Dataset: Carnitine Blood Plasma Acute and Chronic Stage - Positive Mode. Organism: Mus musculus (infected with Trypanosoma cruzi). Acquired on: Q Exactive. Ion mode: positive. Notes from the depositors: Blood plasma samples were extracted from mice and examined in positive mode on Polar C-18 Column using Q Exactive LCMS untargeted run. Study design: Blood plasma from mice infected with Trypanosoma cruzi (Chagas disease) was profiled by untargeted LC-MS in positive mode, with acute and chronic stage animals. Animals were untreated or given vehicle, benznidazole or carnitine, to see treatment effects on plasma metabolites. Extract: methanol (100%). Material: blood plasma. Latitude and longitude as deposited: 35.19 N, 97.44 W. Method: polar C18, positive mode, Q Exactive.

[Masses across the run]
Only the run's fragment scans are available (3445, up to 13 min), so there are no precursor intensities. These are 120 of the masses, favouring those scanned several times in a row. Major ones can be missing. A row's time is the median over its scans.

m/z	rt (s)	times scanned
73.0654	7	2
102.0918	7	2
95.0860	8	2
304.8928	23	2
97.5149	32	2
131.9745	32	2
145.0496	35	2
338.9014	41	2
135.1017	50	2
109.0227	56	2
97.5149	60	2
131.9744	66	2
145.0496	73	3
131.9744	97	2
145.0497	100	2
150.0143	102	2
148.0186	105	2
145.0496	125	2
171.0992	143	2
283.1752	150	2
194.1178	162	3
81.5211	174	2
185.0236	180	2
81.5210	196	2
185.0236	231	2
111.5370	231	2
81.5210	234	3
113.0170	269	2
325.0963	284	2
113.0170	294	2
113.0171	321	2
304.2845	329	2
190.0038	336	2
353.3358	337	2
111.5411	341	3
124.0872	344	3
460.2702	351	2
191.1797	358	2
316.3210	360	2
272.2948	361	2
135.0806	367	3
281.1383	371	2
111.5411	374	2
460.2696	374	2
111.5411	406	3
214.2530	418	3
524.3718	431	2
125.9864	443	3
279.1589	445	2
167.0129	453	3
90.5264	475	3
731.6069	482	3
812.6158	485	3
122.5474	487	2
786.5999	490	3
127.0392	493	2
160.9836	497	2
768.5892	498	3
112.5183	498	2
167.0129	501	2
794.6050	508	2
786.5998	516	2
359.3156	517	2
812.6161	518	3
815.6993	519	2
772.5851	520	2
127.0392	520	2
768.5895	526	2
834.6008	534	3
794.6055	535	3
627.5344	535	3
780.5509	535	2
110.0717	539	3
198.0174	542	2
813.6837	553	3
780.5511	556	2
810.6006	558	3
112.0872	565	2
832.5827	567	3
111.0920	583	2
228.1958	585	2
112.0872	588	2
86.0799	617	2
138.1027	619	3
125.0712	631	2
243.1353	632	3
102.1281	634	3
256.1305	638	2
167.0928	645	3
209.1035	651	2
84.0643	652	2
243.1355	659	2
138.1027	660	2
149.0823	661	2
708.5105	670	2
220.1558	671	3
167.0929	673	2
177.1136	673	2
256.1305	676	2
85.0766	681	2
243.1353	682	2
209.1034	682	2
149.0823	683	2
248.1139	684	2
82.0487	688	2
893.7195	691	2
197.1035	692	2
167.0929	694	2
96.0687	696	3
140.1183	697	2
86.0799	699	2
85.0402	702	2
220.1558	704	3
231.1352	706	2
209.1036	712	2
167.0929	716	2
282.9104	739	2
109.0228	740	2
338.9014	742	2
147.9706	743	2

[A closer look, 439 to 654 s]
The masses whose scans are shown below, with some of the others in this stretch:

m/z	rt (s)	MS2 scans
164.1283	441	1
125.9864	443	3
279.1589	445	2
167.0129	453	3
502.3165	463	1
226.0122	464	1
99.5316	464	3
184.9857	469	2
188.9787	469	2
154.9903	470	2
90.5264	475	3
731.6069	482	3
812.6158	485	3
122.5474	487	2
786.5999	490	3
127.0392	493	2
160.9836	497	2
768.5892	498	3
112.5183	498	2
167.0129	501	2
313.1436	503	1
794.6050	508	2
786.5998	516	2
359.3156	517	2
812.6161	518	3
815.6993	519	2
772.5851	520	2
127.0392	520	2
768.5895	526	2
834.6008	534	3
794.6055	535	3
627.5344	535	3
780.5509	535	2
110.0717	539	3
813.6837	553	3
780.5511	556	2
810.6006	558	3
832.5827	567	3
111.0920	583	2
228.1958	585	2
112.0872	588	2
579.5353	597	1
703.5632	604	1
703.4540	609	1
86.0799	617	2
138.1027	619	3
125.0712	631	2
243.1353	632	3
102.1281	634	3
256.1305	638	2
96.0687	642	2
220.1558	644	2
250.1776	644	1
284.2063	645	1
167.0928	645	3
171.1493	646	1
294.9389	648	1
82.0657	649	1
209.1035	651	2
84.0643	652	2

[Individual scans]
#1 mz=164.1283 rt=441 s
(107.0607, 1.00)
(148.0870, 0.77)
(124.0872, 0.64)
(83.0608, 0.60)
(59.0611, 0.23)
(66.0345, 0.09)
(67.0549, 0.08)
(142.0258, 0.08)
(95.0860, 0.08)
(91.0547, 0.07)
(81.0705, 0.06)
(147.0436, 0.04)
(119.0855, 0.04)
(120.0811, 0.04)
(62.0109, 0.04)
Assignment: No confident match or formula.

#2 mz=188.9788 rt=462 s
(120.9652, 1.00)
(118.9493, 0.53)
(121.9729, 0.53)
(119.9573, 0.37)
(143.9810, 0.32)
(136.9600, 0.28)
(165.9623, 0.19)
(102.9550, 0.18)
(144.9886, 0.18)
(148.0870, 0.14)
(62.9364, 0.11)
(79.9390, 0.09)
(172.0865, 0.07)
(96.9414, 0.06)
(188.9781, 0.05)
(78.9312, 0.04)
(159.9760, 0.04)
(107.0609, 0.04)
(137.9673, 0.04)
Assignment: Reads as inorganic or metal-containing ion. Confidence 0.80.

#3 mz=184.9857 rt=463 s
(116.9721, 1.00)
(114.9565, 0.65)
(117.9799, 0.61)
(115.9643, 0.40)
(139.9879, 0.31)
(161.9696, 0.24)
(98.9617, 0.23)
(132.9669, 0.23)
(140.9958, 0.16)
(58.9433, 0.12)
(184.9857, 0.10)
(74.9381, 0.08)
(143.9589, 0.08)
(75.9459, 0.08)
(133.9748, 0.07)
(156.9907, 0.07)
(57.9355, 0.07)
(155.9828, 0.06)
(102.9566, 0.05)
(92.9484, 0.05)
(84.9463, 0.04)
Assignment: Reads as inorganic or metal-containing ion. Confidence 0.80.

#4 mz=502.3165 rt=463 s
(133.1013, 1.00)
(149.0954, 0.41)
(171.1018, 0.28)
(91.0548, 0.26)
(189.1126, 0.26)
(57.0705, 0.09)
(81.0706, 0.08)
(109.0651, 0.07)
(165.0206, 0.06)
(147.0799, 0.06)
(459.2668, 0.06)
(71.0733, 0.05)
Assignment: Likely CCCc1ccc(C2OC(C(O)CO)C3OC(c4ccc(CCC)cc4)OC(CCC)C3O2)cc1 (C29H40O6, [M+NH4]+). Confidence 0.80. Class: Benzene and substituted derivatives.
Ranked candidates for C29H40O6 [M+NH4]+: CCCc1ccc(C2OC(C(O)CO)C3OC(c4ccc(CCC)cc4)OC(CCC)C3O2)cc1, p=0.80; something else, p=0.20
Fragment ions: 189.1126 C9H17O4+; 171.1018 C9H15O3+; 147.0799 C10H11O+; 133.1013 C10H13+; 109.0651 C7H9O+; 91.0548 C7H7+ benzyl/tropylium; 81.0706 C6H9+; 57.0705 C4H9+

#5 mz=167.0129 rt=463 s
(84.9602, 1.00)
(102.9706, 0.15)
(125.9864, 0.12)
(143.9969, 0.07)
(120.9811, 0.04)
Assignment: Reads as inorganic or metal-containing ion. Confidence 0.80.

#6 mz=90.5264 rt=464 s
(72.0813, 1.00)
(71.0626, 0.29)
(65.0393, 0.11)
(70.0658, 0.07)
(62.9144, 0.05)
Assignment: No annotation.

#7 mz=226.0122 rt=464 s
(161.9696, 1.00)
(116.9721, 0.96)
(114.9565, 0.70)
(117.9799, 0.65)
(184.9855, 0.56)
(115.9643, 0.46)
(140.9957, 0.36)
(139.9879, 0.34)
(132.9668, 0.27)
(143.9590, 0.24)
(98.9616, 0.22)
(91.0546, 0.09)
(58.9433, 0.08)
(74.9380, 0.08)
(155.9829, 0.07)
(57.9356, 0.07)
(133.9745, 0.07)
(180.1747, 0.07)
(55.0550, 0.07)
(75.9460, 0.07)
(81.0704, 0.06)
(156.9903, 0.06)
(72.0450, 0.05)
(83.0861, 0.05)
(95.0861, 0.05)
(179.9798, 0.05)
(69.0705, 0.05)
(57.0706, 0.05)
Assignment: Reads as inorganic or metal-containing ion. Confidence 0.80.

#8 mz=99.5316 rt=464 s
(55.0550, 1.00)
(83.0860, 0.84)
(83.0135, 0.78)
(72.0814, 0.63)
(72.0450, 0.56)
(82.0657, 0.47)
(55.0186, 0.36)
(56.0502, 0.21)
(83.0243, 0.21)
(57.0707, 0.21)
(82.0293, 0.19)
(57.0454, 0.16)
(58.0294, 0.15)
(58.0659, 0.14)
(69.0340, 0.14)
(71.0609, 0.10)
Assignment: Not annotated.

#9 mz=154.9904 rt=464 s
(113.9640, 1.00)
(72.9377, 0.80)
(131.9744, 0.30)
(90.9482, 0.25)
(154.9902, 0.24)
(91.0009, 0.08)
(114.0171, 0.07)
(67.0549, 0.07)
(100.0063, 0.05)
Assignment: Reads as inorganic or metal-containing ion. Confidence 0.80.

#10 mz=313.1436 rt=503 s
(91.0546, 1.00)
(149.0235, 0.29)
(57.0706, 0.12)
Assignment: Likely Benzyl butyl phthalate, CCCCOC(=O)c1ccccc1C(=O)OCc1ccccc1 or a close isomer (C19H20O4, [M+H]+). Confidence 0.90. Class: Benzene and substituted derivatives.
Ranked candidates for C19H20O4 [M+H]+: Benzyl butyl phthalate, CCCCOC(=O)c1ccccc1C(=O)OCc1ccccc1, p=0.40; something else, p=0.60
Fragment ions: 149.0235 C8H5O3+ loss of C11H16O; 91.0546 C7H7+; 57.0706 C4H9+

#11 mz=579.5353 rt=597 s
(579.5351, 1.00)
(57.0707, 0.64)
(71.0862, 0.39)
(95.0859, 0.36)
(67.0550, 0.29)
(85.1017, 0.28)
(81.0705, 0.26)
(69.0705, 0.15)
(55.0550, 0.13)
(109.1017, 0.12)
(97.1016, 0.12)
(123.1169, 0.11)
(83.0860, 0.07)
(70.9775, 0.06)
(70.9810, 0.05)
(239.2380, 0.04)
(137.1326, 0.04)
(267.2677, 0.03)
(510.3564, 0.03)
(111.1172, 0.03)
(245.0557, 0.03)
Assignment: Ion C37H71O4+, likely [M+H-H2O]+ of C37H72O5; structure open. Confidence 0.86. Class: Glycerolipids.
Fragment ions: 579.5351 precursor; 239.2380 C16H31O+; 137.1326 C10H17+; 123.1169 C9H15+; 111.1172 C8H15+; 109.1017 C8H13+; 97.1016 C7H13+; 95.0859 C7H11+; 85.1017 C6H13+; 83.0860 C6H11+; 81.0705 C6H9+; 71.0862 C5H11+; 69.0705 C5H9+; 67.0550 C5H7+; 57.0707 C4H9+; 55.0550 C4H7+

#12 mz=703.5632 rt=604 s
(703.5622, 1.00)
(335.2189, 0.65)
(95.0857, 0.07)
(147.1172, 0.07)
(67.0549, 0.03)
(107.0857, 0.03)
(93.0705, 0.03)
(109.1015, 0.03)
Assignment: Ion C45H76NaO4+, likely [M+Na]+ of C45H76O4; structure open. Confidence 0.78. Class: Steroids and steroid derivatives.
Fragment ions: 703.5622 precursor; 335.2189 C18H32NaO4+; 147.1172 C11H15+; 109.1015 C8H13+; 107.0857 C8H11+; 95.0857 C7H11+; 93.0705 C7H9+; 67.0549 C5H7+

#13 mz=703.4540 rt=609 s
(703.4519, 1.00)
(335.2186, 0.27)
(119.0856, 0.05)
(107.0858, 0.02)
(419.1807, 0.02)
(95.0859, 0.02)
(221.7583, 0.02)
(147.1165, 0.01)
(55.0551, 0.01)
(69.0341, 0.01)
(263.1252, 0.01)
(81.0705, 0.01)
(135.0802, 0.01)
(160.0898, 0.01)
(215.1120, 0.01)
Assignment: By mass alone: 119.0856 C9H11+, 107.0858 C8H11+, 95.0859 C7H11+, 81.0705 C6H9+, 69.0341 C4H5O+, 55.0551 C4H7+.

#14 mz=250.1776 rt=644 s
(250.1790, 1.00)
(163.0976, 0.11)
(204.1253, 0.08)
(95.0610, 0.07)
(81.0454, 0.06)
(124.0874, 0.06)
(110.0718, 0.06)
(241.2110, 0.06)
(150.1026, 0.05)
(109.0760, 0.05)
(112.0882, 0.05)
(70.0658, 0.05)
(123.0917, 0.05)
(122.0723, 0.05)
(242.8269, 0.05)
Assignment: Ion formula probably C11H20N7+. A better scan would help confirm this. Confidence 0.71.
Fragment ions: 250.1790 precursor; 204.1253 C10H14N5+ loss of CH6N2; 163.0976 C8H11N4+ loss of C3H9N3; 150.1026 C8H12N3+ loss of C3H8N4; 124.0874 C6H10N3+ loss of C5H10N4; 123.0917 C7H11N2+ loss of C4H9N5; 122.0723 C6H8N3+ loss of C5H12N4; 112.0882 C5H10N3+ loss of C6H10N4; 110.0718 C5H8N3+ loss of C6H12N4; 109.0760 C6H9N2+ loss of C5H11N5; 95.0610 C5H7N2+ loss of C6H13N5; 81.0454 C4H5N2+ loss of C7H15N5; 70.0658 C4H8N+ loss of C7H12N6

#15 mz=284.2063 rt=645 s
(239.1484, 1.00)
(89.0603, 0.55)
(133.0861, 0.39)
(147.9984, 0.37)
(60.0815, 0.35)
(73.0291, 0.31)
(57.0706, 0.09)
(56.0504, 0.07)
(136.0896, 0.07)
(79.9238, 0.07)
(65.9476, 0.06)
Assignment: The ion is C12H30NO6+. Confidence 0.98. Class: Organooxygen compounds.
Fragment ions: 133.0861 C6H13O3+; 89.0603 C4H9O2+; 73.0291 C3H5O2+; 57.0706 C4H9+

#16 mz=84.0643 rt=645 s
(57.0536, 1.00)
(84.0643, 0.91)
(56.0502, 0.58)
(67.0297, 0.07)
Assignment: Precursor loses HCN to 57.0536.

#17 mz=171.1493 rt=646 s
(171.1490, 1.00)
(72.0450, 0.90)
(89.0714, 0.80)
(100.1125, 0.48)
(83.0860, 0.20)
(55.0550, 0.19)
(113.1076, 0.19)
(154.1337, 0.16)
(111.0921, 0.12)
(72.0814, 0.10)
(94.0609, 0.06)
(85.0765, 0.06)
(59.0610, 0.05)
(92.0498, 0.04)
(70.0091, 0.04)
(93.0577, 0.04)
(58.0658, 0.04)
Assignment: Ion C9H19N2O+, likely [M+H]+ of C9H18N2O; structure open. Confidence 0.76.
Fragment ions: 171.1490 precursor; 113.1076 C6H13N2+ loss of C3H6O; 111.0921 C6H11N2+ loss of C3H8O; 100.1125 C6H14N+ loss of C3H5NO; 92.0498 C6H6N+; 89.0714 C3H9N2O+ loss of C6H10; 85.0765 C4H9N2+ loss of C5H10O; 83.0860 C6H11+ loss of C3H8N2O; 72.0814 C4H10N+ loss of C5H9NO; 72.0450 C3H6NO+ loss of C6H13N; 59.0610 C2H7N2+ loss of C7H12O; 58.0658 C3H8N+ loss of C6H11NO; 55.0550 C4H7+ loss of C5H12N2O

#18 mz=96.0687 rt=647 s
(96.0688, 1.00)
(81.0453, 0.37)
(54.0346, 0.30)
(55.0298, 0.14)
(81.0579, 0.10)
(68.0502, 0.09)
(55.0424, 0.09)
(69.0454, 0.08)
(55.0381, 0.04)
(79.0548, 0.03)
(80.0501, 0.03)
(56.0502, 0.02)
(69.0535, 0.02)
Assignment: By mass alone: 81.0453 C4H5N2+, 80.0501 C5H6N+, 69.0454 C3H5N2+, 68.0502 C4H6N+, 56.0502 C3H6N+, 55.0298 C2H3N2+, 54.0346 C3H4N+.

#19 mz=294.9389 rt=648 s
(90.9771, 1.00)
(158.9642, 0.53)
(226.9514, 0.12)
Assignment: Reads as salt cluster ion. Confidence 0.80.

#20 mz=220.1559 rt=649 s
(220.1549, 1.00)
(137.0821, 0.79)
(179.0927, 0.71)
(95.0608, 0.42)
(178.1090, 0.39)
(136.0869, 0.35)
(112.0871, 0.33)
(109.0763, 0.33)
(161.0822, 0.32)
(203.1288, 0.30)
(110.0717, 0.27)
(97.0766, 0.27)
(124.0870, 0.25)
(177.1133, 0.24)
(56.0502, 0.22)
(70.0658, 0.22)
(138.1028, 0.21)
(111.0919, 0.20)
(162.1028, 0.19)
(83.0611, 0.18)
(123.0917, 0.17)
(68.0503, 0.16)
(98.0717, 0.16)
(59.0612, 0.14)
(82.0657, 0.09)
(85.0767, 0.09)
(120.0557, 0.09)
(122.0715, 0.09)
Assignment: Ion formula probably C11H18N5+. Confidence 0.52.
Fragment ions: 220.1549 precursor; 178.1090 C8H12N5+ loss of C3H6; 162.1028 C9H12N3+ loss of C2H6N2; 161.0822 C8H9N4+ loss of C3H9N; 138.1028 C7H12N3+ loss of C4H6N2; 137.0821 C6H9N4+ loss of C5H9N; 136.0869 C7H10N3+ loss of C4H8N2; 124.0870 C6H10N3+ loss of C5H8N2; 123.0917 C7H11N2+ loss of C4H7N3; 122.0715 C6H8N3+ loss of C5H10N2; 120.0557 C6H6N3+ loss of C5H12N2; 112.0871 C5H10N3+ loss of C6H8N2; 111.0919 C6H11N2+ loss of C5H7N3; 110.0717 C5H8N3+ loss of C6H10N2; 109.0763 C6H9N2+ loss of C5H9N3; 98.0717 C4H8N3+ loss of C7H10N2; 97.0766 C5H9N2+ loss of C6H9N3; 95.0608 C5H7N2+ loss of C6H11N3; 85.0767 C4H9N2+ loss of C7H9N3; 83.0611 C4H7N2+ loss of C7H11N3; 82.0657 C5H8N+ loss of C6H10N4; 70.0658 C4H8N+ loss of C7H10N4; 68.0503 C4H6N+ loss of C7H12N4; 59.0612 C2H7N2+ loss of C9H11N3; 56.0502 C3H6N+ loss of C8H12N4

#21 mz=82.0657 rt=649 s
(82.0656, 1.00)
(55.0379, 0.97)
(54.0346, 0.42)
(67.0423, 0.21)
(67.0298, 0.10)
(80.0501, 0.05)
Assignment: Ion C5H8N+, likely [M+H]+ of C5H7N; structure open.

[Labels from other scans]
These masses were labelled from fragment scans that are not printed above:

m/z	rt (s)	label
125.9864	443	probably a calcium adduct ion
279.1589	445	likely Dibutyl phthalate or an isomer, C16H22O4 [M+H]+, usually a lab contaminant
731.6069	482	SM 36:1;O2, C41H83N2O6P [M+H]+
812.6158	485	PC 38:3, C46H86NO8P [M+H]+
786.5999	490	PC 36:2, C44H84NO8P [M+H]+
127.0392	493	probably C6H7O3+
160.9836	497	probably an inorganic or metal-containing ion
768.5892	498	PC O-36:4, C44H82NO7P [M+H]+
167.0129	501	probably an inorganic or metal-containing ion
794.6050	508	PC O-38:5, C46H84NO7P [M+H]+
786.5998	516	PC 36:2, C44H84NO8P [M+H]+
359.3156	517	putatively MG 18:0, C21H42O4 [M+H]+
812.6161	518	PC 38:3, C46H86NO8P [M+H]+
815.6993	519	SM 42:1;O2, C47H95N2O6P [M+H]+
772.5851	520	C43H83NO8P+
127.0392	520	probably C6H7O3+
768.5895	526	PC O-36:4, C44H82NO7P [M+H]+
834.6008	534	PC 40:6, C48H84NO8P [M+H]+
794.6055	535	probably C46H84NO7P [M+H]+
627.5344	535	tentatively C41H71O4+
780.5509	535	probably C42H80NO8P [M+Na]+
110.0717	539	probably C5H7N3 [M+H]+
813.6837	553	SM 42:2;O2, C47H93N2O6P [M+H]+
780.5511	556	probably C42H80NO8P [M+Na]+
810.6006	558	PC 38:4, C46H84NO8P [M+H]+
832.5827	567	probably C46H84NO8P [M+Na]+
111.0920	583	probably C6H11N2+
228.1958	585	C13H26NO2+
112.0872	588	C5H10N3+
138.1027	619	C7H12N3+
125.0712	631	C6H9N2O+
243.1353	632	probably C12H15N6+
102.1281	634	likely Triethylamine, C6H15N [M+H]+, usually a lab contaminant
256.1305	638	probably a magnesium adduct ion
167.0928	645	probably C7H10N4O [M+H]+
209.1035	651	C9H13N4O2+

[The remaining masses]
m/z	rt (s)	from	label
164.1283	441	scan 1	no label
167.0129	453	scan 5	probably an inorganic or metal-containing ion
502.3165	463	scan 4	likely CCCc1ccc(C2OC(C(O)CO)C3OC(c4ccc(CCC)cc4)OC(CCC)C3O2)cc1, C29H40O6 [M+NH4]+
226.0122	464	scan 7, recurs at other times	probably an inorganic or metal-containing ion (perhaps background, or a peak's tail)
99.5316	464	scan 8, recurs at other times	no label (perhaps background, or a peak's tail)
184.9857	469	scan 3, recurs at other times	probably an inorganic or metal-containing ion (perhaps background, or a peak's tail)
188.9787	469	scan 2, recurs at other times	probably an inorganic or metal-containing ion (perhaps background, or a peak's tail)
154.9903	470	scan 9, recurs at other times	probably an inorganic or metal-containing ion (perhaps background, or a peak's tail)
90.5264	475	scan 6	no label
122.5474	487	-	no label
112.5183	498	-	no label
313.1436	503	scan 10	likely Benzyl butyl phthalate or an isomer, C19H20O4 [M+H]+, usually a lab contaminant
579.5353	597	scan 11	probably C37H72O5 [M+H-H2O]+
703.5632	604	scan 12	probably C45H76O4 [M+Na]+
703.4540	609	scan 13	no label
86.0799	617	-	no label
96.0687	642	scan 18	no label
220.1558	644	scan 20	tentatively C11H18N5+
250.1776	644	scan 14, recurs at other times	tentatively C11H20N7+ (perhaps background, or a peak's tail)
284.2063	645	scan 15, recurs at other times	C12H30NO6+ (perhaps background, or a peak's tail)
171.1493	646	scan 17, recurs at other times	probably C9H18N2O [M+H]+ (perhaps background, or a peak's tail)
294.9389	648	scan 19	probably a salt cluster ion
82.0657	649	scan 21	probably C5H7N [M+H]+
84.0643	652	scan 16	no label